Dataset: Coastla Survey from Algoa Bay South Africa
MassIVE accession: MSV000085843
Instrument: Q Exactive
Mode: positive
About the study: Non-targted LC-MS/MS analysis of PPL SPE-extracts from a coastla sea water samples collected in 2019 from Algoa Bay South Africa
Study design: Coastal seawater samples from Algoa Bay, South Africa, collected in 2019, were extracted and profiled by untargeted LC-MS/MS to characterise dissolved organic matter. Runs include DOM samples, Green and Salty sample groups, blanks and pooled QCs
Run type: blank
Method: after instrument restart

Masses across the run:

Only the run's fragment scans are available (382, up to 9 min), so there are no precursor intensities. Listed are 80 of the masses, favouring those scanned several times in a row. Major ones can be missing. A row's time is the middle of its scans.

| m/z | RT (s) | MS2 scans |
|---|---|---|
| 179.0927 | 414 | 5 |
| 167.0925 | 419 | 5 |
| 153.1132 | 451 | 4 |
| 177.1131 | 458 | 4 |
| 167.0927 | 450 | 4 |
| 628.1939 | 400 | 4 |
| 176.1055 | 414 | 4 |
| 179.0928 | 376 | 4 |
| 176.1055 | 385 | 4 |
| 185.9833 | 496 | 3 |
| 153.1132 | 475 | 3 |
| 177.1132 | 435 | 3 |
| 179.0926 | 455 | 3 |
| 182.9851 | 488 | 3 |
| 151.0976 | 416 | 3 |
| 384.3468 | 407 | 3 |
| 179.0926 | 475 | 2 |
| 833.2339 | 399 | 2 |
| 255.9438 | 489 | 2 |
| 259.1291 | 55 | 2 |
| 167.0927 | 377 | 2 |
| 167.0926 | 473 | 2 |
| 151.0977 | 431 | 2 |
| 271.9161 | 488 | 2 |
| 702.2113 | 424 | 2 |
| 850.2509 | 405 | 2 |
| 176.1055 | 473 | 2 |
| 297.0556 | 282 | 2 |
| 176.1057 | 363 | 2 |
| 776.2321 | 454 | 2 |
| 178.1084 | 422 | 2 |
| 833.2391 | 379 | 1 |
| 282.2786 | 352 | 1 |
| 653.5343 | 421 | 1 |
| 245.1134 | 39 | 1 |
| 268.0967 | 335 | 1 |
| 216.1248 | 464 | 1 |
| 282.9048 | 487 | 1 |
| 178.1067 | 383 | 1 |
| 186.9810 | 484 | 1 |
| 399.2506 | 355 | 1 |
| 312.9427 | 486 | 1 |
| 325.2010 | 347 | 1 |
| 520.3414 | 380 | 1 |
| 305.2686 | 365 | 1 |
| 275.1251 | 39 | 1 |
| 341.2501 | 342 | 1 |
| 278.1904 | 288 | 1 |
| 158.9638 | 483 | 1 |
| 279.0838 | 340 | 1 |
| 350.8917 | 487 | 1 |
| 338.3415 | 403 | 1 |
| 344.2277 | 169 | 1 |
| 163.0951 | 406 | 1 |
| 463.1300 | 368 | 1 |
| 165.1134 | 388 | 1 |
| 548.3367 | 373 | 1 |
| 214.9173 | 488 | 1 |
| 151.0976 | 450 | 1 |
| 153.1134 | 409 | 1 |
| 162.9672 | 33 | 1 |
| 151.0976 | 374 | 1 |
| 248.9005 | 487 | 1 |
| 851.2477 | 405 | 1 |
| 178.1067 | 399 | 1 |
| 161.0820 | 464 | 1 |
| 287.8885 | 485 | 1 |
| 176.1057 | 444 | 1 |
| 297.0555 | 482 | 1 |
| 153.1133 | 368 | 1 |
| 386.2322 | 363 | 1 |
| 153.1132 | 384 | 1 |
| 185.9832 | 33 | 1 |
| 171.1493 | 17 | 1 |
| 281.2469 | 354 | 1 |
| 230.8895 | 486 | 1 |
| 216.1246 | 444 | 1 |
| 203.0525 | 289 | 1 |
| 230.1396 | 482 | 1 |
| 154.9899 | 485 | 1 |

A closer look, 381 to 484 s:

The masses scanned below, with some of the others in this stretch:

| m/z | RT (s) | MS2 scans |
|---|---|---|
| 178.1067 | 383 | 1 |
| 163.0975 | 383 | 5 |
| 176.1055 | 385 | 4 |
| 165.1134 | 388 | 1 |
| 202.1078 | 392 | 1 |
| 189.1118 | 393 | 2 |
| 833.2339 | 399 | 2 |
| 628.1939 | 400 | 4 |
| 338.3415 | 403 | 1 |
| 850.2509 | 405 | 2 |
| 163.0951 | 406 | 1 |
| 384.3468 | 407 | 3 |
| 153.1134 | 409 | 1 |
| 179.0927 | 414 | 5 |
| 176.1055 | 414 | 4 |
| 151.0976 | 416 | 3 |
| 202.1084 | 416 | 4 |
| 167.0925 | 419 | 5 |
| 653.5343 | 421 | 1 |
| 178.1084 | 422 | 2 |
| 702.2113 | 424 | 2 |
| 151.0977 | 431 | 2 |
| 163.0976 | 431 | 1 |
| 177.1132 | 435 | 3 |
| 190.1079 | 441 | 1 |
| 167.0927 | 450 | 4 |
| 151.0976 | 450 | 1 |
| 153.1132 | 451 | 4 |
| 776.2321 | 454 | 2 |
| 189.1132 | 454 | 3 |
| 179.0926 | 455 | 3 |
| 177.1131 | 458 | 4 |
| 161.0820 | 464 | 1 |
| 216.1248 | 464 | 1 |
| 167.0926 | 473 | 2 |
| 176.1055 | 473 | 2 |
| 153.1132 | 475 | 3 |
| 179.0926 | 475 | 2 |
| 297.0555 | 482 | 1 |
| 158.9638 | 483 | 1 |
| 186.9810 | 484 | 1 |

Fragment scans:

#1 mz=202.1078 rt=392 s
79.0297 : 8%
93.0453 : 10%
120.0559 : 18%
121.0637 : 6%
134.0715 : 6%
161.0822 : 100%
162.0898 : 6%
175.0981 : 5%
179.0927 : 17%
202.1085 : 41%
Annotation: The ion is C10H12N5+.
Annotated peaks: m/z 202.1085 precursor; m/z 175.0981 C9H11N4+ (loss of HCN); m/z 161.0822 C8H9N4+ (loss of C2H3N); m/z 134.0715 C7H8N3+ (loss of C3H4N2); m/z 120.0559 C6H6N3+ (loss of C4H6N2); m/z 93.0453 C5H5N2+; m/z 79.0297 C4H3N2+

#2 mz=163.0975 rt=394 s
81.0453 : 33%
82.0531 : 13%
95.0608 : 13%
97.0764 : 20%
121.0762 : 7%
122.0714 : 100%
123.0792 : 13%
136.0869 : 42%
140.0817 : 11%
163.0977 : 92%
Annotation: The ion is C8H11N4+.
Annotated peaks: m/z 163.0977 precursor; m/z 136.0869 C7H10N3+ (loss of HCN); m/z 123.0792 C6H9N3+•; m/z 122.0714 C6H8N3+ (loss of C2H3N); m/z 121.0762 C7H9N2+ (loss of CH2N2); m/z 97.0764 C5H9N2+ (loss of C3H2N2); m/z 95.0608 C5H7N2+ (loss of C3H4N2); m/z 81.0453 C4H5N2+ (loss of C4H6N2)

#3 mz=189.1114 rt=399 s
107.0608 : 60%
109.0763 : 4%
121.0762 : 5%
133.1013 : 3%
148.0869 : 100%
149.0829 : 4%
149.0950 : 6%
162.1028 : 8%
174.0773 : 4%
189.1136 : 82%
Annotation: The ion is C10H13N4+.
Annotated peaks: m/z 189.1136 precursor; m/z 162.1028 C9H12N3+ (loss of HCN); m/z 148.0869 C8H10N3+ (loss of C2H3N); m/z 121.0762 C7H9N2+ (loss of C3H4N2); m/z 109.0763 C6H9N2+ (loss of C4H4N2); m/z 107.0608 C6H7N2+ (loss of C4H6N2)

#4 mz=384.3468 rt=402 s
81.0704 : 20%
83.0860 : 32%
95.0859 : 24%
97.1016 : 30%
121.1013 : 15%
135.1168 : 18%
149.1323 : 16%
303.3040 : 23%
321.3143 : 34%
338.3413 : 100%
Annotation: Likely formula C23H45NO3 ([M+H]+, ion C23H46NO3+).
Chance of each structure for C23H45NO3 [M+H]+: 23-amino-23-oxotricosanoic acid, NC(=O)CCCCCCCCCCCCCCCCCCCCCC(=O)O 0.14; not listed 0.86
Annotated peaks: m/z 338.3413 C22H44NO+ (loss of CH2O2); m/z 303.3040 C22H39+; m/z 149.1323 C11H17+; m/z 135.1168 C10H15+; m/z 121.1013 C9H13+; m/z 97.1016 C7H13+; m/z 95.0859 C7H11+; m/z 83.0860 C6H11+; m/z 81.0704 C6H9+

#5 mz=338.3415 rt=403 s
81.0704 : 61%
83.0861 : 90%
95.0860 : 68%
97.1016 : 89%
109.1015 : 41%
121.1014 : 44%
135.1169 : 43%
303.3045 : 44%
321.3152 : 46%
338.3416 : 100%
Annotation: The ion is C22H44NO+. Class: Fatty Acyls.
Annotated peaks: m/z 338.3416 precursor; m/z 321.3152 C22H41O+ (loss of NH3); m/z 303.3045 C22H39+ (loss of H2O + NH3); m/z 135.1169 C10H15+; m/z 121.1014 C9H13+; m/z 109.1015 C8H13+; m/z 97.1016 C7H13+; m/z 95.0860 C7H11+; m/z 83.0861 C6H11+; m/z 81.0704 C6H9+

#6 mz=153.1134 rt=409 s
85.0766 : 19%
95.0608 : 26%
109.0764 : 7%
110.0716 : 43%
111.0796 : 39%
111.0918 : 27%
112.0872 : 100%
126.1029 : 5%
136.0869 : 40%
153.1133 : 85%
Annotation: The ion is C7H13N4+.
Annotated peaks: m/z 153.1133 precursor; m/z 136.0869 C7H10N3+ (loss of NH3); m/z 126.1029 C6H12N3+ (loss of HCN); m/z 112.0872 C5H10N3+ (loss of C2H3N); m/z 111.0918 C6H11N2+ (loss of CH2N2); m/z 110.0716 C5H8N3+ (loss of C2H5N); m/z 109.0764 C6H9N2+ (loss of CH4N2); m/z 95.0608 C5H7N2+ (loss of C2H6N2); m/z 85.0766 C4H9N2+ (loss of C3H4N2)

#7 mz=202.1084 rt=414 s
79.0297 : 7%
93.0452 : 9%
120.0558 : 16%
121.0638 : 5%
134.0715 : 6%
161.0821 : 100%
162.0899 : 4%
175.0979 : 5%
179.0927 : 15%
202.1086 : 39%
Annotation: The ion is C10H12N5+.
Annotated peaks: m/z 202.1086 precursor; m/z 175.0979 C9H11N4+ (loss of HCN); m/z 161.0821 C8H9N4+ (loss of C2H3N); m/z 134.0715 C7H8N3+ (loss of C3H4N2); m/z 120.0558 C6H6N3+ (loss of C4H6N2); m/z 93.0452 C5H5N2+; m/z 79.0297 C4H3N2+

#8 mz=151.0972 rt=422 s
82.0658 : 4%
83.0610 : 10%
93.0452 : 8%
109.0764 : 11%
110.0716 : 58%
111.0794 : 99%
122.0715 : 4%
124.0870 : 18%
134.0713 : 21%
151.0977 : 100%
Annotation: The ion is C7H11N4+.
Annotated peaks: m/z 151.0977 precursor; m/z 134.0713 C7H8N3+ (loss of NH3); m/z 124.0870 C6H10N3+ (loss of HCN); m/z 122.0715 C6H8N3+ (loss of CH3N); m/z 110.0716 C5H8N3+ (loss of C2H3N); m/z 109.0764 C6H9N2+ (loss of CH2N2); m/z 93.0452 C5H5N2+ (loss of C2H6N2); m/z 83.0610 C4H7N2+ (loss of C3H4N2)

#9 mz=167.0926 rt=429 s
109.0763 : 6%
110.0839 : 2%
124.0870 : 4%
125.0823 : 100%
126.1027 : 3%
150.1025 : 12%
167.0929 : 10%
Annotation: Likely formula C7H10N4O ([M+H]+, ion C7H11N4O+). Class: Organonitrogen compounds.
Chance of each structure for C7H10N4O [M+H]+: CC(=O)Nc1nc(C)nc(C)n1 (in silico) 0.09; CC(=O)Nc1nnc(C)c(C)n1 (in silico) 0.05; N-(4-amino-2-methylpyrimidin-5-yl)acetamide, CC(=O)Nc1cnc(C)nc1N 0.04; not listed 0.82
Annotated peaks: m/z 167.0929 precursor; m/z 125.0823 C5H9N4+ (loss of C2H2O); m/z 109.0763 C6H9N2+ (loss of CH2N2O)

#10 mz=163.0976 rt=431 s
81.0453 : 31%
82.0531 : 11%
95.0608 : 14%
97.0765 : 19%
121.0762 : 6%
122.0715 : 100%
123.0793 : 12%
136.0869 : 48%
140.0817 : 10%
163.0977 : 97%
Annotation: The ion is C8H11N4+.
Annotated peaks: m/z 163.0977 precursor; m/z 136.0869 C7H10N3+ (loss of HCN); m/z 123.0793 C6H9N3+•; m/z 122.0715 C6H8N3+ (loss of C2H3N); m/z 121.0762 C7H9N2+ (loss of CH2N2); m/z 97.0765 C5H9N2+ (loss of C3H2N2); m/z 95.0608 C5H7N2+ (loss of C3H4N2); m/z 81.0453 C4H5N2+ (loss of C4H6N2)

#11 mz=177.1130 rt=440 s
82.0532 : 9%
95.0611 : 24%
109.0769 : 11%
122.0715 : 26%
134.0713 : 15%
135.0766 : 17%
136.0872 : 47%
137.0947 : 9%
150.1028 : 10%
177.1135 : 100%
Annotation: The ion is C9H13N4+.
Annotated peaks: m/z 177.1135 precursor; m/z 150.1028 C8H12N3+ (loss of HCN); m/z 137.0947 C7H11N3+•; m/z 136.0872 C7H10N3+ (loss of C2H3N); m/z 134.0713 C7H8N3+ (loss of C2H5N); m/z 122.0715 C6H8N3+ (loss of C3H5N); m/z 109.0769 C6H9N2+ (loss of C3H4N2); m/z 95.0611 C5H7N2+ (loss of C4H6N2)

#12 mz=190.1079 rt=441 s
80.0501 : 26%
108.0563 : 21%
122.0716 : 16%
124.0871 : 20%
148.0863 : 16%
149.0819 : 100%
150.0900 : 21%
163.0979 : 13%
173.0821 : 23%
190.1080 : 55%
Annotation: The ion is C9H12N5+.
Annotated peaks: m/z 190.1080 precursor; m/z 173.0821 C9H9N4+ (loss of NH3); m/z 163.0979 C8H11N4+ (loss of HCN); m/z 150.0900 C7H10N4+•; m/z 149.0819 C7H9N4+ (loss of C2H3N); m/z 124.0871 C6H10N3+ (loss of C3H2N2); m/z 122.0716 C6H8N3+ (loss of C3H4N2); m/z 108.0563 C5H6N3+ (loss of C4H6N2); m/z 80.0501 C5H6N+

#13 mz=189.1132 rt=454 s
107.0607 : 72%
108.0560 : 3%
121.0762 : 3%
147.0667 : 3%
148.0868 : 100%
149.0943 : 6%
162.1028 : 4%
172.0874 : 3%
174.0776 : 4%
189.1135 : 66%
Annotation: The ion is C10H13N4+.
Annotated peaks: m/z 189.1135 precursor; m/z 148.0868 C8H10N3+ (loss of C2H3N); m/z 107.0607 C6H7N2+ (loss of C4H6N2)

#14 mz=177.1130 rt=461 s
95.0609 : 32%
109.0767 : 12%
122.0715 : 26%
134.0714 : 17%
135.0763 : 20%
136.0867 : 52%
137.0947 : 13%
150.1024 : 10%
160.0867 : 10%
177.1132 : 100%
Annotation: The ion is C9H13N4+.
Annotated peaks: m/z 177.1132 precursor; m/z 160.0867 C9H10N3+ (loss of NH3); m/z 150.1024 C8H12N3+ (loss of HCN); m/z 137.0947 C7H11N3+•; m/z 136.0867 C7H10N3+ (loss of C2H3N); m/z 134.0714 C7H8N3+ (loss of C2H5N); m/z 122.0715 C6H8N3+ (loss of C3H5N); m/z 109.0767 C6H9N2+ (loss of C3H4N2); m/z 95.0609 C5H7N2+ (loss of C4H6N2)

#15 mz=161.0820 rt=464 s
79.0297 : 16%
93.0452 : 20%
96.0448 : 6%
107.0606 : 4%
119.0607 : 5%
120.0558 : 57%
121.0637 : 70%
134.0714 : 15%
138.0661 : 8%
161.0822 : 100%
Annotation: The ion is C8H9N4+.
Annotated peaks: m/z 161.0822 precursor; m/z 134.0714 C7H8N3+ (loss of HCN); m/z 121.0637 C6H7N3+•; m/z 120.0558 C6H6N3+ (loss of C2H3N); m/z 119.0607 C7H7N2+ (loss of CH2N2); m/z 107.0606 C6H7N2+ (loss of C2H2N2); m/z 93.0452 C5H5N2+ (loss of C3H4N2); m/z 79.0297 C4H3N2+ (loss of C4H6N2)

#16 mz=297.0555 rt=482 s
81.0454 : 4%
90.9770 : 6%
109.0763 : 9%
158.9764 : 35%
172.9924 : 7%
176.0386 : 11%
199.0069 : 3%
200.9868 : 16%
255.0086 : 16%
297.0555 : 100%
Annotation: Level 2: imazalil | C14H14Cl2N2O | [M+H]+ | C=CCOC(Cn1ccnc1)c1ccc(Cl)cc1Cl. Belongs to Benzene and substituted derivatives.
Annotated peaks: m/z 297.0555 precursor; m/z 255.0086 C11H9Cl2N2O+ (loss of C3H6); m/z 200.9868 C9H7Cl2O+ (loss of C5H8N2); m/z 176.0386 C11H9Cl+•; m/z 172.9924 C8H7Cl2+; m/z 158.9764 C7H5Cl2+; m/z 109.0763 C6H9N2+; m/z 81.0454 C4H5N2+ (*Cn1ccnc1)

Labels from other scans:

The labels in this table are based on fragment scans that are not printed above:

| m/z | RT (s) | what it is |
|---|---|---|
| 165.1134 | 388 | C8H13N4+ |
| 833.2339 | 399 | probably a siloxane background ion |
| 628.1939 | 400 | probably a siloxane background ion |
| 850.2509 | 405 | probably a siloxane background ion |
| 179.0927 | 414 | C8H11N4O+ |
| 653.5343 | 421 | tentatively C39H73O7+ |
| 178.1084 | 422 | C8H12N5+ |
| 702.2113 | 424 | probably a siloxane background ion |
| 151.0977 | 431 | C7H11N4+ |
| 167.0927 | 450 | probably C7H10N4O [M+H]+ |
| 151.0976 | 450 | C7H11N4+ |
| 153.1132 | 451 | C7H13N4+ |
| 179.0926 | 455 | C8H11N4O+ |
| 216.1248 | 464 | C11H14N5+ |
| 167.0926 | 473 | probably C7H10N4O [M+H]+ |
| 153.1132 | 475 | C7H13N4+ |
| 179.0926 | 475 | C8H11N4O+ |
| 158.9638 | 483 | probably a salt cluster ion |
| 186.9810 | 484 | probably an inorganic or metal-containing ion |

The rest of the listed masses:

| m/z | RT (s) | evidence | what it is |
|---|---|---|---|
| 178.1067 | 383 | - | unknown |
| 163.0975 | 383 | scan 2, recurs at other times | C8H11N4+ (perhaps background, or a peak's tail) |
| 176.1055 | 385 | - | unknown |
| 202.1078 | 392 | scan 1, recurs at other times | C10H12N5+ (perhaps background, or a peak's tail) |
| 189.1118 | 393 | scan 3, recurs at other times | C10H13N4+ (perhaps background, or a peak's tail) |
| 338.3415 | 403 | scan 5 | C22H44NO+ |
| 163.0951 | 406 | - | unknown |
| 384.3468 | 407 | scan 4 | probably C23H45NO3 [M+H]+ |
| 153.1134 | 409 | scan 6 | C7H13N4+ |
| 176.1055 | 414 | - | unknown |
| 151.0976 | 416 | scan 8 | C7H11N4+ |
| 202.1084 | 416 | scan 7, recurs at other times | C10H12N5+ (perhaps background, or a peak's tail) |
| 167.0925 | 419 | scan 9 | probably C7H10N4O [M+H]+ |
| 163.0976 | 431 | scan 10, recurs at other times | C8H11N4+ (perhaps background, or a peak's tail) |
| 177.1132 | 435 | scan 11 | C9H13N4+ |
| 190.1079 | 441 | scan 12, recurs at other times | C9H12N5+ (perhaps background, or a peak's tail) |
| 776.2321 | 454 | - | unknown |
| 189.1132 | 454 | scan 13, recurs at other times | C10H13N4+ (perhaps background, or a peak's tail) |
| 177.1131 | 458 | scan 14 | C9H13N4+ |
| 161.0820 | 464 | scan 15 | C8H9N4+ |
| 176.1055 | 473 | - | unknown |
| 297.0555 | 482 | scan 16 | putatively imazalil, C14H14Cl2N2O [M+H]+ |